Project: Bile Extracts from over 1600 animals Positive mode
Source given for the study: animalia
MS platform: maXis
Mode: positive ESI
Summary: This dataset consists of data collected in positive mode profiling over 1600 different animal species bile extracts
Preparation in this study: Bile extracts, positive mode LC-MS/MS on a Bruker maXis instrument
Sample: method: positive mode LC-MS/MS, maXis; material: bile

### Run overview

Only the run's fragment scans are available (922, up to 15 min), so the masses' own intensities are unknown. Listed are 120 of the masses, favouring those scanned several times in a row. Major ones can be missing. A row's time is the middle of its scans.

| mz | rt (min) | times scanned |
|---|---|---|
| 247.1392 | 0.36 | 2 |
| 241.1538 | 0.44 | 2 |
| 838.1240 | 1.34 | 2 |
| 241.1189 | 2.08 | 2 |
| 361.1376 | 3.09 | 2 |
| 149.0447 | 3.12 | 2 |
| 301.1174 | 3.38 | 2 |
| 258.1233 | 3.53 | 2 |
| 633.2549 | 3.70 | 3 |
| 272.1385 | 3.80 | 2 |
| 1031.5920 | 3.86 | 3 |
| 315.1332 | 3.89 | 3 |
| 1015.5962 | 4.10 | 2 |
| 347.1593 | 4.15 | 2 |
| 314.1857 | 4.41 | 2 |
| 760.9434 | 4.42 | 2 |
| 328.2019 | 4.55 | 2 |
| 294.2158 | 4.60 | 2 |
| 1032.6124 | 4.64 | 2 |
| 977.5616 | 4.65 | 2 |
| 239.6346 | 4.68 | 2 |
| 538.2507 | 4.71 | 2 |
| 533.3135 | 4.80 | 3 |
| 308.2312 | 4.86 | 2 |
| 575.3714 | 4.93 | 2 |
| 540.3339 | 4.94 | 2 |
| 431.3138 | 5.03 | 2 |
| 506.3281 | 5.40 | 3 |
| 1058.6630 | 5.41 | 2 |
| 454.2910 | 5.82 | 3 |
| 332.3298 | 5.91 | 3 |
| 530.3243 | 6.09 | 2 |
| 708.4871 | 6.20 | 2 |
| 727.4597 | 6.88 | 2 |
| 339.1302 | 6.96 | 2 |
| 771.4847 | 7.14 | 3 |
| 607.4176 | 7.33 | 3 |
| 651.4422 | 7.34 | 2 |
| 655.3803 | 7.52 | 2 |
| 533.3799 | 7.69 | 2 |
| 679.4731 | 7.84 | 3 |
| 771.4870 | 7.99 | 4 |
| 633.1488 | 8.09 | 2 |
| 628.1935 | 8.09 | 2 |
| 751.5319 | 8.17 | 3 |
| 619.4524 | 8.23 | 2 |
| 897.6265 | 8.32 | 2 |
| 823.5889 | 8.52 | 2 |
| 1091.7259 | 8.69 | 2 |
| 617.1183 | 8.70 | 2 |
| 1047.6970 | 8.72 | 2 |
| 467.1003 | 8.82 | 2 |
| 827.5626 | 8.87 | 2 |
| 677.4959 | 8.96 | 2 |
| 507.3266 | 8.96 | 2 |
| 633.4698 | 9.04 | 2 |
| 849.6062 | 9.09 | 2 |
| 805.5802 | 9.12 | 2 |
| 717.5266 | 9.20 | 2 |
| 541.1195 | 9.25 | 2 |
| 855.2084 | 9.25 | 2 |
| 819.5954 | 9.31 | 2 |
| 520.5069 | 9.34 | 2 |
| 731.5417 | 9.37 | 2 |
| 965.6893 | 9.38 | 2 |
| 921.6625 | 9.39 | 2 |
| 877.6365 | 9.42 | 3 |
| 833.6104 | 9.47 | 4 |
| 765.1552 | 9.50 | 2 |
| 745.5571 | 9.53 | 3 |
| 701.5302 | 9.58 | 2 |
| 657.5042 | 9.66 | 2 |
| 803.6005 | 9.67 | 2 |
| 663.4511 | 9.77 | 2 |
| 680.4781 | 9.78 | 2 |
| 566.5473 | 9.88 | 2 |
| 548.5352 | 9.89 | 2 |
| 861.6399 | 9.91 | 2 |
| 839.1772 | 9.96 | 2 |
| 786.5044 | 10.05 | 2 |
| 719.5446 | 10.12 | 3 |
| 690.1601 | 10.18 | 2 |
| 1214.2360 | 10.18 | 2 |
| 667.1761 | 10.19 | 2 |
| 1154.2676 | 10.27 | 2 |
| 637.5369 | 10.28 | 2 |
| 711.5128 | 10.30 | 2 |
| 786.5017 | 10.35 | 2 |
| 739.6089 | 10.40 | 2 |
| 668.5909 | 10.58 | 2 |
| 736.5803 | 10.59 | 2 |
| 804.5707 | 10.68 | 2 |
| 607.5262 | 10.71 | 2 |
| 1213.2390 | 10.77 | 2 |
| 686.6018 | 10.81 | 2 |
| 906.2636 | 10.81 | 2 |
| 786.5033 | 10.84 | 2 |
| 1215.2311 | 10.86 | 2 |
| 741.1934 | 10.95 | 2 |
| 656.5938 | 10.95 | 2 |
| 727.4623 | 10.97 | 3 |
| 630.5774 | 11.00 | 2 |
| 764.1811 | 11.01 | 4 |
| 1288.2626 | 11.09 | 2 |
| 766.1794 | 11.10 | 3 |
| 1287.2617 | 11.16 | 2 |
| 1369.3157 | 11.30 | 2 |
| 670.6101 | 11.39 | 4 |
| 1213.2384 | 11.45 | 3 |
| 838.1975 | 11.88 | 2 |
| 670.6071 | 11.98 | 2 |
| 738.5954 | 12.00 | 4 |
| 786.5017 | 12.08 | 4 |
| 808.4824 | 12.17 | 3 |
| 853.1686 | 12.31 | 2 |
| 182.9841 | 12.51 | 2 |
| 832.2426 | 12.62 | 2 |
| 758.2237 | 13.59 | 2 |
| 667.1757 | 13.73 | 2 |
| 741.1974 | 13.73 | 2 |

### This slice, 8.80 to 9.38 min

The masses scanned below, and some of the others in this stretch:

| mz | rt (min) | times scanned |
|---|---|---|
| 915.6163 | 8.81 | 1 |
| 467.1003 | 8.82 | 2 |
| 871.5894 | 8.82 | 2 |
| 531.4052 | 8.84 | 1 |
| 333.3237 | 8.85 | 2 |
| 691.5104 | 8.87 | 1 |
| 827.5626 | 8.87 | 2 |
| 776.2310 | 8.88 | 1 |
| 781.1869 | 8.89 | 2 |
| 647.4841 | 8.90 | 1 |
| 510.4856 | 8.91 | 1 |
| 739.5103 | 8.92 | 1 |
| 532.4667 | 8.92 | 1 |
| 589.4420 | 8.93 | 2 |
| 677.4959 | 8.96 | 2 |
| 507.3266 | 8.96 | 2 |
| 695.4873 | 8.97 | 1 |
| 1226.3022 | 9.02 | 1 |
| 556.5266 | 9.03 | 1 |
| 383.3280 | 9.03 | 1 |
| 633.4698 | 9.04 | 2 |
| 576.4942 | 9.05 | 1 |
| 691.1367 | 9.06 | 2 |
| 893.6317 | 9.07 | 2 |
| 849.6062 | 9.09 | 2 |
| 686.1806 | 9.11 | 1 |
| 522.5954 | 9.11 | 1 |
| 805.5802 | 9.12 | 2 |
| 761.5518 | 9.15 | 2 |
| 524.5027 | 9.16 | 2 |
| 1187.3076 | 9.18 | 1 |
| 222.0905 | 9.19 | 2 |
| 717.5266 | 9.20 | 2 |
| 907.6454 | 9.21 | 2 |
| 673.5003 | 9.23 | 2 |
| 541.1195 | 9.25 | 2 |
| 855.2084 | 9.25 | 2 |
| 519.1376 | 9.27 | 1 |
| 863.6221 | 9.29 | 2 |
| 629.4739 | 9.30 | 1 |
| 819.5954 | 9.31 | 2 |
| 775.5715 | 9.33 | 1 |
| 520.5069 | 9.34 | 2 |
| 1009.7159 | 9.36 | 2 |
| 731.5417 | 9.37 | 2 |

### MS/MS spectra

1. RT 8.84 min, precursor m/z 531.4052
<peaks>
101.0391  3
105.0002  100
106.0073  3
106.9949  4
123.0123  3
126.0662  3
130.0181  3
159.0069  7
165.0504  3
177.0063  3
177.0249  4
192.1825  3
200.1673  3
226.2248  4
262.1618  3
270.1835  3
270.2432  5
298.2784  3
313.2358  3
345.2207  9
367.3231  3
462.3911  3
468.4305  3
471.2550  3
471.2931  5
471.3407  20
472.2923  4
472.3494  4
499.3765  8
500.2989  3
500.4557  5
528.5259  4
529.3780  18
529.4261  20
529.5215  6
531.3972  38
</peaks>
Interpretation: Tentatively Didodecyl 3,3'-sulphinylbispropionate, CCCCCCCCCCCCOC(=O)CC[S+]([O-])CCC(=O)OCCCCCCCCCCCC or a related isomer (C30H58O5S, [M+H]+). Estimated probability 0.52. Class: Carboxylic acids and derivatives.
Assigned peaks: 105.0002: C3H5O2S+

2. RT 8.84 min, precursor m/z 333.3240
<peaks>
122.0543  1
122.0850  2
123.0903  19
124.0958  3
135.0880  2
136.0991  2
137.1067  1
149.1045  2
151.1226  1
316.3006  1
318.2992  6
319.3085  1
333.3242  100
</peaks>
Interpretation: Best ion formula, uncertain: C22H41N2+. This scan alone may not settle the call. Estimated probability 0.81.
Assigned peaks: 123.0903: C7H11N2+; 137.1067: C8H13N2+; 151.1226: C9H15N2+; 333.3242: C22H41N2+ (precursor)

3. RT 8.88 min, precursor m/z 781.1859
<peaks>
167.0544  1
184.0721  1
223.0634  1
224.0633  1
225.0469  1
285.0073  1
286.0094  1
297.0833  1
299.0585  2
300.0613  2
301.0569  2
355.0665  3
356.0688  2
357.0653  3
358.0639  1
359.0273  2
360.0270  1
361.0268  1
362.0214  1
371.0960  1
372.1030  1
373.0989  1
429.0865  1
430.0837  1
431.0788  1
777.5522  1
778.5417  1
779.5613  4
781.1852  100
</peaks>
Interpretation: Reads as siloxane background ion. Estimated probability 0.95.

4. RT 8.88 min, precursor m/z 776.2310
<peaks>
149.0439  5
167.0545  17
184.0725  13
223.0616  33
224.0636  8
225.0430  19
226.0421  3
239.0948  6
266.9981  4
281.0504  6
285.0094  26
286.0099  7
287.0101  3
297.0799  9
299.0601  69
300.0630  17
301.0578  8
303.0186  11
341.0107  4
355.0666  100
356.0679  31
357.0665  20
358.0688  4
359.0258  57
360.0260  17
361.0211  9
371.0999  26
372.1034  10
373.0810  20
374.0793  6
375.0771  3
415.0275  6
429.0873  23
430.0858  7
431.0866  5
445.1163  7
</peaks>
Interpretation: Reads as siloxane background ion. Estimated probability 0.95.

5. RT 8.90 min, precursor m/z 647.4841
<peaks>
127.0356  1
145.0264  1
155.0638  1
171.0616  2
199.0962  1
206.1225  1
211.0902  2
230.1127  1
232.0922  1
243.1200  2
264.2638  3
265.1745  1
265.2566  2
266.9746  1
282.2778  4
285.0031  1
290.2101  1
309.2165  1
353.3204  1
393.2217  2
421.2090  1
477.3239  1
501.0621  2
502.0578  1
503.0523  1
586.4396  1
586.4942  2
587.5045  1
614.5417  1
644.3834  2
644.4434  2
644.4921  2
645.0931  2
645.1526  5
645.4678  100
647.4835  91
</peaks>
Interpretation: Best ion formula, uncertain: C37H68NaO7+. This scan alone may not settle the call.

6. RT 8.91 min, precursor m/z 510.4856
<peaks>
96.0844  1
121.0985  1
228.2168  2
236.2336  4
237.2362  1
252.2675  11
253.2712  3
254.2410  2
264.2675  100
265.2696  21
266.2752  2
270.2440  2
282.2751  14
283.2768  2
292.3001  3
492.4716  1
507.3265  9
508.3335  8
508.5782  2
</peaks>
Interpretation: Probably Cer 32:1;O2, C32H63NO3, as [M+H]+. This scan alone may not settle the call. Estimated probability 0.78.
Assigned peaks: 252.2675: C17H34N+; 264.2675: C18H34N+

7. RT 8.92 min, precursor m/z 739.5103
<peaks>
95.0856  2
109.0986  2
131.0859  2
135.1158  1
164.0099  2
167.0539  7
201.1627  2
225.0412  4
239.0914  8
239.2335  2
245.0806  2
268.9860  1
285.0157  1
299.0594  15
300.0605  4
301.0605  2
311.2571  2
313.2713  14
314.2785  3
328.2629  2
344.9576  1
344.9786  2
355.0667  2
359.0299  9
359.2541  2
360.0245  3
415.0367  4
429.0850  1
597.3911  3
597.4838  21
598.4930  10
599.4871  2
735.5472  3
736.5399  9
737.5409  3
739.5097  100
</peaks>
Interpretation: Best ion formula, uncertain: C41H73NO8P+. What was isolated is the M+1 isotope of that ion.

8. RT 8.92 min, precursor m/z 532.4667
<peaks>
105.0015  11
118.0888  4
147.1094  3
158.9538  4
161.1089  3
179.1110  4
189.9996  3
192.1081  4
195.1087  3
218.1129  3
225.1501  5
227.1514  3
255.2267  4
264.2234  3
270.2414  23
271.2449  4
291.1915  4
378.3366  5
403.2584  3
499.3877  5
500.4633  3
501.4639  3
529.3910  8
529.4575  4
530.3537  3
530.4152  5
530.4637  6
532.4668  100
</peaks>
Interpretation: Elutes with scan 6, and the two masses fit one molecule, C32H63NO3, as [M+H]+ there and [M+Na]+ here. That would make the ion C32H63NNaO3+.

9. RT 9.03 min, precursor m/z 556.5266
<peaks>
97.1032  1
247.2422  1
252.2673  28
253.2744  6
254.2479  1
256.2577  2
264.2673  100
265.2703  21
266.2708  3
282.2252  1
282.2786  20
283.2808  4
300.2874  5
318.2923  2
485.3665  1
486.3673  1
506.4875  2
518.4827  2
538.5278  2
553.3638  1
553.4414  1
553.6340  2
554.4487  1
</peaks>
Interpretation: A weak lead: Cer 34:0;O3, C34H69NO4, [M+H]+. Estimated probability 0.58.
Assigned peaks: 252.2673: C17H34N+; 264.2673: C18H34N+; 282.2786: C18H36NO+; 300.2874: C18H38NO2+

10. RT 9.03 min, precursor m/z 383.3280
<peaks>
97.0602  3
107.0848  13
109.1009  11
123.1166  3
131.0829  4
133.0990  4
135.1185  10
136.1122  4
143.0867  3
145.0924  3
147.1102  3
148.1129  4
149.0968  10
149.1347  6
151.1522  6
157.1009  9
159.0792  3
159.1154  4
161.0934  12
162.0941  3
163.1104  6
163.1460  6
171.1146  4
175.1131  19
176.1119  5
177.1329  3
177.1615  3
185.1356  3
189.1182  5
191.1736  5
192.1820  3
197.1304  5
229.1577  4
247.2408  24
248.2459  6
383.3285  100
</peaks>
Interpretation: Best ion formula, uncertain: C27H43O+. This scan alone may not settle the call.

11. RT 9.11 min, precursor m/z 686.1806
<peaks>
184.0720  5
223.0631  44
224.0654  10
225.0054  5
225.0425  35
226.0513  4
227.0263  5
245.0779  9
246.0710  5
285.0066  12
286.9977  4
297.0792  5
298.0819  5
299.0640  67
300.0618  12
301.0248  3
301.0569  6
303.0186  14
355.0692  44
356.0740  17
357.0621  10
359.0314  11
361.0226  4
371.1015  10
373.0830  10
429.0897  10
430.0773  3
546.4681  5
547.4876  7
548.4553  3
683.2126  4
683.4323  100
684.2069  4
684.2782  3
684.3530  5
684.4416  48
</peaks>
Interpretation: Reads as siloxane background ion. Estimated probability 0.95.

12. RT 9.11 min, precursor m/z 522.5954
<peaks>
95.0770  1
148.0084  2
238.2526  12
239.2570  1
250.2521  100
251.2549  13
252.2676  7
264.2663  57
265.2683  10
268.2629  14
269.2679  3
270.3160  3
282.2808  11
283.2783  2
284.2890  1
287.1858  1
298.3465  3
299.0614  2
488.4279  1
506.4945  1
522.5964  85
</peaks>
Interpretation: The ion is C36H76N+.

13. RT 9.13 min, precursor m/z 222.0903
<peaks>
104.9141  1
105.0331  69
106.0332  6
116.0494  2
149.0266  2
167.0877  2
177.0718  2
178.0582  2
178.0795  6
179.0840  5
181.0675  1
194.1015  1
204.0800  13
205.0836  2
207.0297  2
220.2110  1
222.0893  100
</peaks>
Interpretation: Ion C15H12NO+, likely [M+H]+ of C15H11NO; structure open. Estimated probability 0.99.
Structure candidates for C15H11NO [M+H]+, most likely first: 2,5-Diphenyloxazole, c1ccc(-c2cnc(-c3ccccc3)o2)cc1, p=0.30; 3-phenylisochromen-1-imine, N=c1oc(-c2ccccc2)cc2ccccc12, p=0.07; 3-oxo-2,3-diphenylpropanenitrile, N#CC(C(=O)c1ccccc1)c1ccccc1, p=0.07; not listed, p=0.56
Assigned peaks: 105.0331: C7H5O+; 179.0840: C14H11+ (loss of HNCO); 204.0800: C15H10N+ (loss of H2O); 222.0893: C15H12NO+ (precursor)

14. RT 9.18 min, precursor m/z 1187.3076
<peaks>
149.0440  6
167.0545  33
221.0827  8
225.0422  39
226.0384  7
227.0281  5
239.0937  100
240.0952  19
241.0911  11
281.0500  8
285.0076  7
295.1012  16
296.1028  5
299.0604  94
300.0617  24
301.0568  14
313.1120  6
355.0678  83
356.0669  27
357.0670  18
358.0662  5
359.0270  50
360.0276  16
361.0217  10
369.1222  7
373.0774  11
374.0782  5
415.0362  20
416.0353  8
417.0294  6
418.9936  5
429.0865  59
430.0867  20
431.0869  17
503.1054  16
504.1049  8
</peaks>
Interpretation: Reads as siloxane background ion. Estimated probability 0.95.

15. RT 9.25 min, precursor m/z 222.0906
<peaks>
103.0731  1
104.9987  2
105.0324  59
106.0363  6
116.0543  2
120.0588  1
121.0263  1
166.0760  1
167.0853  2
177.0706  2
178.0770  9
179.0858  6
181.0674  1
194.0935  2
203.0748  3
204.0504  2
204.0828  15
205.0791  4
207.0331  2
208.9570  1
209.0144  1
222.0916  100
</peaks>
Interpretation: Best ion formula, uncertain: C15H12NO+. This spectrum alone may not be enough to confirm it. Estimated probability 0.70.
Assigned peaks: 105.0324: C7H5O+; 178.0770: C14H10+•; 179.0858: C14H11+ (loss of HNCO); 222.0916: C15H12NO+ (precursor)

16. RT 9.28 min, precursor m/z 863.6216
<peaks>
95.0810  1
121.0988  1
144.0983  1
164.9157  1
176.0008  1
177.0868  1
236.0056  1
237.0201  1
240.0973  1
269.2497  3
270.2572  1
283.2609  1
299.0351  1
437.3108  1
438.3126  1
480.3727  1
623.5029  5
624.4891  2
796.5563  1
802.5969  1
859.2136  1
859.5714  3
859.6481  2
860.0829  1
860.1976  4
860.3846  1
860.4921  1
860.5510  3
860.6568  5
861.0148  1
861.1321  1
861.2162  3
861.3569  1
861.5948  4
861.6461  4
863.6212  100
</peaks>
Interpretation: Best ion formula, uncertain: C49H88N2O8P+. This ion alone may not settle the call.

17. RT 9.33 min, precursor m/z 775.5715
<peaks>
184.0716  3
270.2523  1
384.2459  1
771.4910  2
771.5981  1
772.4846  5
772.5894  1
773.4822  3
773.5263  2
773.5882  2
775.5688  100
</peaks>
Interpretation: Best ion formula, uncertain: C45H80N2O6P+.

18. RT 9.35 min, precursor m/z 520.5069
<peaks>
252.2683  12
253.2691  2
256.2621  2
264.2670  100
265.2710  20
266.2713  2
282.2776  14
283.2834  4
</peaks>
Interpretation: The fragments point to ceramide: Cer 18:1;O2/16:0, C34H67NO3, [M+H-H2O]+.
Assigned peaks: 252.2683: C17H34N+; 264.2670: C18H34N+; 282.2776: C18H36NO+

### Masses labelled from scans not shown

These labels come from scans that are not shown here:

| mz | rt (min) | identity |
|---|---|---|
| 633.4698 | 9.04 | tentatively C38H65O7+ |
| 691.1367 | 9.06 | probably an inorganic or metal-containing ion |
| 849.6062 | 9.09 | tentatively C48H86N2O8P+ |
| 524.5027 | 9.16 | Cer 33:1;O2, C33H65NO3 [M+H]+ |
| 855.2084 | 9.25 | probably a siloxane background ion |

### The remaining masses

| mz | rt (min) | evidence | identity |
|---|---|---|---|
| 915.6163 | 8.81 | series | likely a PEG-type polymer or detergent, one of a series 44.026 Da apart in neutral mass |
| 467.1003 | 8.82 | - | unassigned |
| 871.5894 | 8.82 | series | likely a PEG-type polymer or detergent, one of a series 44.026 Da apart in neutral mass |
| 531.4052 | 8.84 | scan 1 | tentatively Didodecyl 3,3'-sulphinylbispropionate or an isomer, C30H58O5S [M+H]+, usually a lab contaminant |
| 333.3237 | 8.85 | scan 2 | tentatively C22H41N2+ |
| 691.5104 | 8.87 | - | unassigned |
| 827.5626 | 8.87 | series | likely a PEG-type polymer or detergent, one of a series 44.026 Da apart in neutral mass |
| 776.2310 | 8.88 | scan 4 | probably a siloxane background ion |
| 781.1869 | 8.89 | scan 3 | probably a siloxane background ion |
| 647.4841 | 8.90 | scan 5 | tentatively C37H68NaO7+ |
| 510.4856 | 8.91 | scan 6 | likely Cer 32:1;O2, C32H63NO3 [M+H]+ |
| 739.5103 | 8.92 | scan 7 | perhaps an isotope peak of C41H73NO8P+, in a PEG-type series, so probably a contaminant |
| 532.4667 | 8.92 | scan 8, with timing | probably [M+Na]+ of the molecule that gives 510.4856 (likely Cer 32:1;O2) |
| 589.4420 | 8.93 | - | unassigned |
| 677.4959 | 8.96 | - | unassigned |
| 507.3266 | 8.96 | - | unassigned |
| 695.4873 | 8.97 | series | likely a PEG-type polymer or detergent, one of a series 44.026 Da apart in neutral mass |
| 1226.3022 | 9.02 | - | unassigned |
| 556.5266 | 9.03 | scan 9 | tentatively Cer 34:0;O3, C34H69NO4 [M+H]+ |
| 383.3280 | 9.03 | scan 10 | tentatively C27H43O+ |
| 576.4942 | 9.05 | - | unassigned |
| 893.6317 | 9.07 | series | likely a PEG-type polymer or detergent, one of a series 44.026 Da apart in neutral mass |
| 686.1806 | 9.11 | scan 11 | probably a siloxane background ion |
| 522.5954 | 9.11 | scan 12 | probably C36H76N+ |
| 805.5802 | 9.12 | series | likely a PEG-type polymer or detergent, one of a series 44.026 Da apart in neutral mass |
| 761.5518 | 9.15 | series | likely a PEG-type polymer or detergent, one of a series 44.026 Da apart in neutral mass |
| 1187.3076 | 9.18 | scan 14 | probably a siloxane background ion |
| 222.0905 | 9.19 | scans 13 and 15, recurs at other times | probably C15H11NO [M+H]+ (perhaps background, or a peak's tail) |
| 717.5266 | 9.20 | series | likely a PEG-type polymer or detergent, one of a series 44.026 Da apart in neutral mass |
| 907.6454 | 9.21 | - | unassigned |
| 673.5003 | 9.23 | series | likely a PEG-type polymer or detergent, one of a series 44.026 Da apart in neutral mass |
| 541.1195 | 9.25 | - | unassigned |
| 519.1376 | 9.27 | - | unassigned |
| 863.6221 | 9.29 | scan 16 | tentatively C49H88N2O8P+ |
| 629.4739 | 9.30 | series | likely a PEG-type polymer or detergent, one of a series 44.026 Da apart in neutral mass |
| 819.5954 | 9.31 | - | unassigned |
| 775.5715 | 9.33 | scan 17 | tentatively C45H80N2O6P+ |
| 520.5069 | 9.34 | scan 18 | Cer 18:1;O2/16:0, C34H67NO3 [M+H-H2O]+ |
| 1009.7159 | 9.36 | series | likely a PEG-type polymer or detergent, one of a series 44.026 Da apart in neutral mass |
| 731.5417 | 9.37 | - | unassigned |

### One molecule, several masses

- At 8.91 min, 2 masses probably come from one molecule, likely Cer 32:1;O2 (C32H63NO3): 510.4856 [M+H]+ and 532.4667 [M+Na]+.